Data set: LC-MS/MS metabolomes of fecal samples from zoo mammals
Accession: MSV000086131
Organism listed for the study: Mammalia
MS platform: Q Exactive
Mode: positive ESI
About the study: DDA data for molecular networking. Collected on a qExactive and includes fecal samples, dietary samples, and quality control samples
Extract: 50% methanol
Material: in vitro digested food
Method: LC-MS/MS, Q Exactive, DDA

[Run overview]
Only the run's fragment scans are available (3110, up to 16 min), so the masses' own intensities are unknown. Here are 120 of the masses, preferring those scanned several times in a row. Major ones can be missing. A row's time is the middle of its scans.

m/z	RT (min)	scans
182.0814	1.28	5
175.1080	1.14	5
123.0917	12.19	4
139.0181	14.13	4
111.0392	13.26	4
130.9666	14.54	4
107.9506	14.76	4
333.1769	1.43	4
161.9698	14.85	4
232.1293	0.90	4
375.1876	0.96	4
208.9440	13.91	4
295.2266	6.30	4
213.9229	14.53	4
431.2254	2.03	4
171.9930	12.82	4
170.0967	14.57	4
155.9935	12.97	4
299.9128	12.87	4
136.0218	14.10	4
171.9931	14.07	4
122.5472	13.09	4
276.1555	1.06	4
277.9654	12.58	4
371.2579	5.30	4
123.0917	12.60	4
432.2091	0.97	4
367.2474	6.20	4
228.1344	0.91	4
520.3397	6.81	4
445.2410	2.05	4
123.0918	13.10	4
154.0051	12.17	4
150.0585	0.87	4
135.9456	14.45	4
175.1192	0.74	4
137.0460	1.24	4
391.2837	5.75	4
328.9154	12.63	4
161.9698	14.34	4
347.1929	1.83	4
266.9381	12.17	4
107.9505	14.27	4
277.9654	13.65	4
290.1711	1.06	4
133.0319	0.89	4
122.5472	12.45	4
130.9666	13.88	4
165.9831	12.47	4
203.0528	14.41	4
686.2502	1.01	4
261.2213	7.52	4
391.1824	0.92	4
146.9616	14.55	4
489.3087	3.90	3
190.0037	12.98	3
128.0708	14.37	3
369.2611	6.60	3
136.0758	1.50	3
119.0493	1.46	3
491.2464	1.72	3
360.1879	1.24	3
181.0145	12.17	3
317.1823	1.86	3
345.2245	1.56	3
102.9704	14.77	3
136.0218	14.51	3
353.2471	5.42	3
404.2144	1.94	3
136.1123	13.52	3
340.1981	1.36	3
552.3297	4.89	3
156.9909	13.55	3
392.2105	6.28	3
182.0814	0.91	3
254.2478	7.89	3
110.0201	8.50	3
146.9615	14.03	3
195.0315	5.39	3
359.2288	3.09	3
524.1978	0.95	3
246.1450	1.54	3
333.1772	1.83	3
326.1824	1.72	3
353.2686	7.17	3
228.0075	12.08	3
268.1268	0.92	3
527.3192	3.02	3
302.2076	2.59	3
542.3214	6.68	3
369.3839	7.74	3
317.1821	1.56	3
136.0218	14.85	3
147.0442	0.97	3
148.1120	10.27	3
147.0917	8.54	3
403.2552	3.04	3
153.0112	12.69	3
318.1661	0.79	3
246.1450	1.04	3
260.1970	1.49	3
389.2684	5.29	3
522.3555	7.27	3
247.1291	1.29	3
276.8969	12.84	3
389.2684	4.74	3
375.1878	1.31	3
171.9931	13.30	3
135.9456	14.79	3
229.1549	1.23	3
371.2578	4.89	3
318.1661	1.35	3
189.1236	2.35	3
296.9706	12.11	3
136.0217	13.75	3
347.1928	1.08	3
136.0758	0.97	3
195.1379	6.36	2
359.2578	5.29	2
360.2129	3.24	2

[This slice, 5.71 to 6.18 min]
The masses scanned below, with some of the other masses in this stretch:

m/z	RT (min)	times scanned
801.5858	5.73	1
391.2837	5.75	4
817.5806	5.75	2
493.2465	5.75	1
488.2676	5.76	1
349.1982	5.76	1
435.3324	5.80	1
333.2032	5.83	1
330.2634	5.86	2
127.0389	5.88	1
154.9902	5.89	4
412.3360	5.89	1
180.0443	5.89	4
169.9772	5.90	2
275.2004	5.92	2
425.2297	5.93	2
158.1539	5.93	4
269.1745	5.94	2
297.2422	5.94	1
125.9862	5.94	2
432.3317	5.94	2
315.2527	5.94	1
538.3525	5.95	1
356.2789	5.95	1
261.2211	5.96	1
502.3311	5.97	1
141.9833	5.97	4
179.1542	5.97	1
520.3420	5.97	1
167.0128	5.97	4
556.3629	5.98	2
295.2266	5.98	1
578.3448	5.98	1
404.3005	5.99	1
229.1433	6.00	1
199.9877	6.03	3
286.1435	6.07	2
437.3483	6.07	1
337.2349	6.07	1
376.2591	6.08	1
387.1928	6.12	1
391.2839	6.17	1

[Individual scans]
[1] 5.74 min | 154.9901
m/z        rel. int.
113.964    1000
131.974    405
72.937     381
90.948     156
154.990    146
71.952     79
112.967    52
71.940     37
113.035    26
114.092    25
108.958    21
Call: Likely inorganic or metal-containing ion.

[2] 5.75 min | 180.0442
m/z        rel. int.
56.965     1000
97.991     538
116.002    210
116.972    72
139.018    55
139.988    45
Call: Likely calcium adduct ion: CaC6H10N3O+.

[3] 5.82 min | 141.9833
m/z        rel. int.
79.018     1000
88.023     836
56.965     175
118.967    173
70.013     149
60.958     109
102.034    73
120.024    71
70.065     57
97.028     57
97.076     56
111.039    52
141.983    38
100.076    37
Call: Fragments with one fitting formula: 79.018 C5H3O+.

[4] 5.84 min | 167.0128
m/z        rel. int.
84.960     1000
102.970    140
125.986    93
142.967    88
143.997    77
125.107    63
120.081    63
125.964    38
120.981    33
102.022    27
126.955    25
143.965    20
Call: Likely inorganic or metal-containing ion.

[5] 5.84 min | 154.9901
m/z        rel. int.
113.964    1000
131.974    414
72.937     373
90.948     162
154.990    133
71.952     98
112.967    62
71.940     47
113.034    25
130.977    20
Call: Likely inorganic or metal-containing ion.

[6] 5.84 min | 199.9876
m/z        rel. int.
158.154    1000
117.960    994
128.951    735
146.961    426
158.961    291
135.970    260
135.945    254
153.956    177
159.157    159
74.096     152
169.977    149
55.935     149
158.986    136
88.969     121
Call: Likely inorganic or metal-containing ion.

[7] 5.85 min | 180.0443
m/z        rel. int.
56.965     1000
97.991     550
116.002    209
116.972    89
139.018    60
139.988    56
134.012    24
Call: Likely calcium adduct ion: CaC6H10N3O+.

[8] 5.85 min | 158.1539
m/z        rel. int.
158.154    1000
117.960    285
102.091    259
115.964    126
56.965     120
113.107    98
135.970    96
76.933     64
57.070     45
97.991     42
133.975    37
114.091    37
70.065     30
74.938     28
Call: Tentative composition C9H20NO+. This spectrum alone may not be enough to confirm it.

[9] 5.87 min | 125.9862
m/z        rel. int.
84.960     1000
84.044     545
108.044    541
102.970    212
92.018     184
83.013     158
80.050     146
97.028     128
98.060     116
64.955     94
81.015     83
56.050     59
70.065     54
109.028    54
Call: Likely inorganic or metal-containing ion. This scan alone may not settle the call.

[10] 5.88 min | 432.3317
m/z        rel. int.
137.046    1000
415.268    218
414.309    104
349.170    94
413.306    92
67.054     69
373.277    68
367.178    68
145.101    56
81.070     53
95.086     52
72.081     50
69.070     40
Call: Fragments with one fitting formula: 145.101 C11H13+, 137.046 C5H5N4O+, 95.086 C7H11+, 81.070 C6H9+, 67.054 C5H7+.

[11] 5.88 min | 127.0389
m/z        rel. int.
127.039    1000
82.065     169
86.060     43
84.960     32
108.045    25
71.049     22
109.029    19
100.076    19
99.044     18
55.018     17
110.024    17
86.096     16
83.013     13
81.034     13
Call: Peaks explained: 109.029 C6H5O2+, 99.044 C5H7O2+, 71.049 C4H7O+, 55.018 C3H3O+. Composition C6H7O3+; not identified further.

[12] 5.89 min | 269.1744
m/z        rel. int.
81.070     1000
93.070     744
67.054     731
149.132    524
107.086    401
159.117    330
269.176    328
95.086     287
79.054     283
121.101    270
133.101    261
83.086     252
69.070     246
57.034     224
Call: Assigned ions: 159.117 C12H15+, 149.132 C11H17+, 107.086 C8H11+, 93.070 C7H9+, 81.070 C6H9+, 67.054 C5H7+. Composition C15H25O4+; not identified further.

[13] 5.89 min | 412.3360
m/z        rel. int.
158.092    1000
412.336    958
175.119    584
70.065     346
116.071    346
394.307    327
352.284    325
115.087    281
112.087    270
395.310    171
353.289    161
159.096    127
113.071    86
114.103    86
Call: Neutral losses: NH3 to 395.310. Fragments with one fitting formula: 158.092 C6H12N3O2+, 116.071 C5H10NO2+, 115.087 C5H11N2O+, 112.087 C5H10N3+, 70.065 C4H8N+.

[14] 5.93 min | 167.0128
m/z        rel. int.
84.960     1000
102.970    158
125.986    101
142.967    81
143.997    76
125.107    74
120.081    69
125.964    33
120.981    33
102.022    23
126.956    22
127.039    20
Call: Likely inorganic or metal-containing ion.

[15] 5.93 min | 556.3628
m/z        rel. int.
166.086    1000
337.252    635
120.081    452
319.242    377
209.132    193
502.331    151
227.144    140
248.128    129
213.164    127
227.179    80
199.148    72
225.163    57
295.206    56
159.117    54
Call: Fragments: 337.252 C24H33O+, 166.086 C9H12NO2+. C33H49NO6, seen as [M+H]+. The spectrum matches Phe-CA, CC(CCC(=O)NC(Cc1ccccc1)C(=O)O)C1CCC2C3C(O)CC4CC(O)CCC4(C)C3CC(O)C12C (MSI level 2). Regioisomers cannot be ruled out by MS2.

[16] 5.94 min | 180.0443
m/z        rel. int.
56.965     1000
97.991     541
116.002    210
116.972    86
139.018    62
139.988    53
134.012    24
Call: Likely calcium adduct ion: CaC6H10N3O+.

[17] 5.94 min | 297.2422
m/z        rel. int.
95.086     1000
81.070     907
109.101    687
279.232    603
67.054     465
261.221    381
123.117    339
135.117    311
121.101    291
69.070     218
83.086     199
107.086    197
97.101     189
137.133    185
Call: Fragments: 279.232 C18H31O2+, 261.221 C18H29O+, 109.101 C8H13+, 95.086 C7H11+, 81.070 C6H9+, 67.054 C5H7+. Composition C18H33O3+; not identified further.

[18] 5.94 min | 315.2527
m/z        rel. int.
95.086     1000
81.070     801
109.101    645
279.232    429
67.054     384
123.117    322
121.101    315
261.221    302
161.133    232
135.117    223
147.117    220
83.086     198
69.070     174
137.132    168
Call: Peaks explained: 95.086 C7H11+, 81.070 C6H9+. Likely formula C18H34O4 ([M+H]+, ion C18H35O4+).
Candidates for C18H34O4 [M+H]+, with the chance of each: 18-hydroxy-(9,10)-epoxy-octadecanoate, O=C(O)CCCCCCCC1OC1CCCCCCCCO 10% | other 90%

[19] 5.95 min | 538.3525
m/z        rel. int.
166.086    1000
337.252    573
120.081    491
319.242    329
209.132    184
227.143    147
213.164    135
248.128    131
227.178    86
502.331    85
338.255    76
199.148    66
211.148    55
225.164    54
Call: Comes out with scan 15, and together they fit one molecule, C33H49NO6, as [M+H]+ there and [M+H-H2O]+ here. The ion is then C33H48NO5+.

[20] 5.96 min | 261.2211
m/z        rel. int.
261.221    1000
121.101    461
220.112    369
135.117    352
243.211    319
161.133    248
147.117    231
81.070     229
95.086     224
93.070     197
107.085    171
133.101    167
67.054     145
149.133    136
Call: Fragments: 243.211 C18H27+, 161.133 C12H17+, 135.117 C10H15+, 121.101 C9H13+. Composition C18H29O+; not identified further. Likely class: Fatty Acyls.

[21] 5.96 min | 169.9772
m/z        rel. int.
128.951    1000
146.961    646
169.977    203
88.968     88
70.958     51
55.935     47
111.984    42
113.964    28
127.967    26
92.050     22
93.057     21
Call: Likely inorganic or metal-containing ion.

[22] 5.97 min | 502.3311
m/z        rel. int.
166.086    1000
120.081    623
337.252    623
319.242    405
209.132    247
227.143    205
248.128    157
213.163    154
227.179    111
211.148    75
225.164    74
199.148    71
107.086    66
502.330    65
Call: Assigned product ions: 337.252 C24H33O+, 319.242 C24H31+, 227.143 C16H19O+, 209.132 C16H17+, 166.086 C9H12NO2+, 120.081 C8H10N+. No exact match. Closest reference: Phe-DCA, CC(CCC(=O)NC(Cc1ccccc1)C(=O)O)C1CCC2C3CCC4CC(O)CCC4(C)C3CC(O)C12C ([M+H-2H2O]+ 504.3472), shifted by -2.0157 (-H2). Ion formula C33H44NO3+. The formula is firmer than the structure.

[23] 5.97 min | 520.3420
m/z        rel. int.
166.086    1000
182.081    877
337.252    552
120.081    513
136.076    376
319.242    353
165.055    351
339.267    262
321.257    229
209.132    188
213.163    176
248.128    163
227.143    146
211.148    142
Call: Assigned ions: 337.252 C24H33O+, 182.081 C9H12NO3+, 166.086 C9H12NO2+. Likely formula C33H49NO6 ([M+H-2H2O]+, ion C33H46NO4+). Likely class: Steroids and steroid derivatives.
Candidates for C33H49NO6 [M+H-2H2O]+, with the chance of each: Tyr-HDCA, CC(CCC(=O)NC(Cc1ccc(O)cc1)C(=O)O)C1CCC2C3CC(O)C4CC(O)CCC4(C)C3CCC12C (in silico) 16% | other 84%

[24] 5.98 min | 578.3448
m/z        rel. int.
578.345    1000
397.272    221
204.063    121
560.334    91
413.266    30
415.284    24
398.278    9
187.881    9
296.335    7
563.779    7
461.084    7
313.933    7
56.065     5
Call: Appears at about the same time as scan 15, and together they fit one molecule, C33H49NO6, as [M+H]+ there and [M+Na]+ here. Going by this scan only: Assigned ions: 560.334 C33H47NNaO5+, 413.266 C24H38NaO4+, 397.272 C24H38NaO3+, 204.063 C9H11NNaO3+. [M+Na]+ of C33H49NO6: Tyr-DCA, CC(CCC(=O)NC(Cc1ccc(O)cc1)C(=O)O)C1CCC2C3CCC4CC(O)CCC4(C)C3CC(O)C12C, or an isomer much like it. Likely class: Steroids and steroid derivatives.

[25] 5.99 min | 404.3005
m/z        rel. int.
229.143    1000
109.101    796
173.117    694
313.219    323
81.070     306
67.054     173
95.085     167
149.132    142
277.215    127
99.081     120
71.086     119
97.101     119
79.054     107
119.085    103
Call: Assigned ions: 229.143 C12H21O4+, 109.101 C8H13+. Likely formula C21H38O6 ([M+NH4]+, ion C21H42NO6+).

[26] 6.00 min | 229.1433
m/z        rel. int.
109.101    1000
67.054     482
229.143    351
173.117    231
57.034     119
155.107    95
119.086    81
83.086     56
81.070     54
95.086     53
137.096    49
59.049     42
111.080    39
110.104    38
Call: Peaks explained: 173.117 C9H17O3+, 155.107 C9H15O2+, 119.086 C9H11+, 109.101 C8H13+, 67.054 C5H7+, 57.034 C3H5O+. Likely formula C12H20O4 ([M+H]+, ion C12H21O4+).

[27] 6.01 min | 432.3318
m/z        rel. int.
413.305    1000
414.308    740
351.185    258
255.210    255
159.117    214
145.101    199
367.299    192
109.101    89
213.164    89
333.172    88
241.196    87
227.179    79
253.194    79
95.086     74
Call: Tentative composition C23H46NO6+. This spectrum alone may not be enough to confirm it. Some main peaks are unassigned, so the spectrum may be mixed.

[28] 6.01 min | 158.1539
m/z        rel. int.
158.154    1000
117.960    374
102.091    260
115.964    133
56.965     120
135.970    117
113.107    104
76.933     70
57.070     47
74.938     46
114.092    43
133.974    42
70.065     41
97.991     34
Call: Tentative composition C9H20NO+. This spectrum alone may not be enough to confirm it.

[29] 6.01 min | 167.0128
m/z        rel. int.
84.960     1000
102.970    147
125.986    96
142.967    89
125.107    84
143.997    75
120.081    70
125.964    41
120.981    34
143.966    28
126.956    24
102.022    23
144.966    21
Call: Likely inorganic or metal-containing ion.

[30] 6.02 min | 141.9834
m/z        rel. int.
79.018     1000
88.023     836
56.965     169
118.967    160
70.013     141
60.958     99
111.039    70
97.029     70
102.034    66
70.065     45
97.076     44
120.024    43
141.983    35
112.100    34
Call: Likely inorganic or metal-containing ion. This scan alone may not settle the call.

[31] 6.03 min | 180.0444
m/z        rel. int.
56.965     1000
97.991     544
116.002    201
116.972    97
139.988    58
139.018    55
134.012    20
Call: Likely calcium adduct ion: CaC6H10N3O+.

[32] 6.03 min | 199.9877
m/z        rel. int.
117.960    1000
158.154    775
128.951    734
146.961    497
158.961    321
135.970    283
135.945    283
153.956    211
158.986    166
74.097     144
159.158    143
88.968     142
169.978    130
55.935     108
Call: Likely inorganic or metal-containing ion.

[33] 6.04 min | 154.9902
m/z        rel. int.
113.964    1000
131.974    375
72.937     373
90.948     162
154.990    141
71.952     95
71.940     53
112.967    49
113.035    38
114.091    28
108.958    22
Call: Likely inorganic or metal-containing ion.

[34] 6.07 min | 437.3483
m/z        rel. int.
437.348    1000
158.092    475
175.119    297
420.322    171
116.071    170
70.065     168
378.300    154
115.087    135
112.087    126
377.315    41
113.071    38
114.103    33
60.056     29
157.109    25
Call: Fragment formulas: 175.119 C6H15N4O2+, 158.092 C6H12N3O2+. Likely formula C24H44N4O3 ([M+H]+, ion C24H45N4O3+). Likely class: Carboxylic acids and derivatives.

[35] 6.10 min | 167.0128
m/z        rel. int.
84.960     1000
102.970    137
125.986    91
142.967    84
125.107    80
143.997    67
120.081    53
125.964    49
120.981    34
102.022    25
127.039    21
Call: Likely inorganic or metal-containing ion.

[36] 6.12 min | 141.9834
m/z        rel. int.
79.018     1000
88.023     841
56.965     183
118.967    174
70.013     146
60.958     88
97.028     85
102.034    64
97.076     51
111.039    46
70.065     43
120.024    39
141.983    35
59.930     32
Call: Likely inorganic or metal-containing ion. This scan alone may not settle the call.

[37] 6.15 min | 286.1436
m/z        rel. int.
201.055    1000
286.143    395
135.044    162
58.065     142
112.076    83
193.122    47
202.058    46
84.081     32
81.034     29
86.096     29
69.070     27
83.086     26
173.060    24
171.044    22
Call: The precursor loses C5H11N (piperidine) to 201.055. C17H19NO3, seen as [M+H]+. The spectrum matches Piperine, O=C(C=CC=Cc1ccc2c(c1)OCO2)N1CCCCC1 (MSI level 2). Compound class: Alkaloids and derivatives.

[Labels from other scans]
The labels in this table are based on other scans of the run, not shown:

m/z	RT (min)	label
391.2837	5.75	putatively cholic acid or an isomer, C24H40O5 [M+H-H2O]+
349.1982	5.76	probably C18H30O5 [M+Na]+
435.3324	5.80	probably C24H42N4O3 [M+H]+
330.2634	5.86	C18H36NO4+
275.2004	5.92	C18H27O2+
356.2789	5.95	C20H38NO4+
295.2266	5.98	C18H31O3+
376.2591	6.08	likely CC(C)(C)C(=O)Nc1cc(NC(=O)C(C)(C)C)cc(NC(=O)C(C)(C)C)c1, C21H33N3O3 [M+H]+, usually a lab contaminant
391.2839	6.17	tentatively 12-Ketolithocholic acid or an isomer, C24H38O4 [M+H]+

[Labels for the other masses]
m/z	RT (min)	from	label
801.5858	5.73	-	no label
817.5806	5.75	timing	probably [2M+H]+ of the molecule that gives 391.2837 (putatively cholic acid or an isomer)
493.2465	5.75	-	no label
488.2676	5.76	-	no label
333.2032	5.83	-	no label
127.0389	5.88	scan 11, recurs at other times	probably C6H7O3+ (perhaps background, or a peak's tail)
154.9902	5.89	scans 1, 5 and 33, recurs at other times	probably an inorganic or metal-containing ion (perhaps background, or a peak's tail)
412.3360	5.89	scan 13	no label
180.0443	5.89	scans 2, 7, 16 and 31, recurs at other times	probably a calcium adduct ion (perhaps background, or a peak's tail)
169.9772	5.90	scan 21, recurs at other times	probably an inorganic or metal-containing ion (perhaps background, or a peak's tail)
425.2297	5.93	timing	probably [M+K]+ of the molecule that gives 404.3005 (C21H38O6)
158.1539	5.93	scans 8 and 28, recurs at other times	tentatively C9H20NO+ (perhaps background, or a peak's tail)
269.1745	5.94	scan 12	C15H25O4+
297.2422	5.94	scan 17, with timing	probably [M+H-H2O]+ of the molecule that gives 315.2527 (C18H34O4)
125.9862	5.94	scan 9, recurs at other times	probably an inorganic or metal-containing ion (perhaps background, or a peak's tail)
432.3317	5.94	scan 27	tentatively C23H46NO6+ (the spectrum may be mixed)
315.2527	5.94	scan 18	probably C18H34O4 [M+H]+
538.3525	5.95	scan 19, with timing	probably [M+H-H2O]+ of the molecule that gives 556.3629 (putatively Phe-CA)
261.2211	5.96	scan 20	C18H29O+
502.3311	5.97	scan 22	C33H44NO3+
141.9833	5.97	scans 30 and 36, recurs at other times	probably an inorganic or metal-containing ion (perhaps background, or a peak's tail)
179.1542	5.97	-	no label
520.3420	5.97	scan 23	probably C33H49NO6 [M+H-2H2O]+
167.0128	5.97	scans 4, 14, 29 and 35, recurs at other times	probably an inorganic or metal-containing ion (perhaps background, or a peak's tail)
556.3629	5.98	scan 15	putatively Phe-CA, C33H49NO6 [M+H]+
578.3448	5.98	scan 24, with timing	Tyr-DCA or an isomer, C33H49NO6 [M+Na]+, though it may just be [M+Na]+ of the molecule that gives 556.3629 (putatively Phe-CA)
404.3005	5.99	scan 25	probably C21H38O6 [M+NH4]+
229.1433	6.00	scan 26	probably C12H20O4 [M+H]+
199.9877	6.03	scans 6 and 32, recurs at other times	probably an inorganic or metal-containing ion (perhaps background, or a peak's tail)
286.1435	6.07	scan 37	putatively Piperine, C17H19NO3 [M+H]+
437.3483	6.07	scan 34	probably C24H44N4O3 [M+H]+
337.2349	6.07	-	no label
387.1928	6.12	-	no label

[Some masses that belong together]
- At 5.75 min, 2 masses probably come from one molecule, putatively cholic acid or an isomer (C24H40O5): 391.2837 [M+H-H2O]+ and 817.5806 [2M+H]+.
- At 5.94 min, 2 masses probably come from one molecule, C18H34O4: 315.2527 [M+H]+ and 297.2422 [M+H-H2O]+.
- At 5.98 min, 2 masses probably come from one molecule, putatively Phe-CA (C33H49NO6): 556.3629 [M+H]+ and 538.3525 [M+H-H2O]+.
- At 5.99 min, 2 masses probably come from one molecule, C21H38O6: 404.3005 [M+NH4]+ and 425.2297 [M+K]+.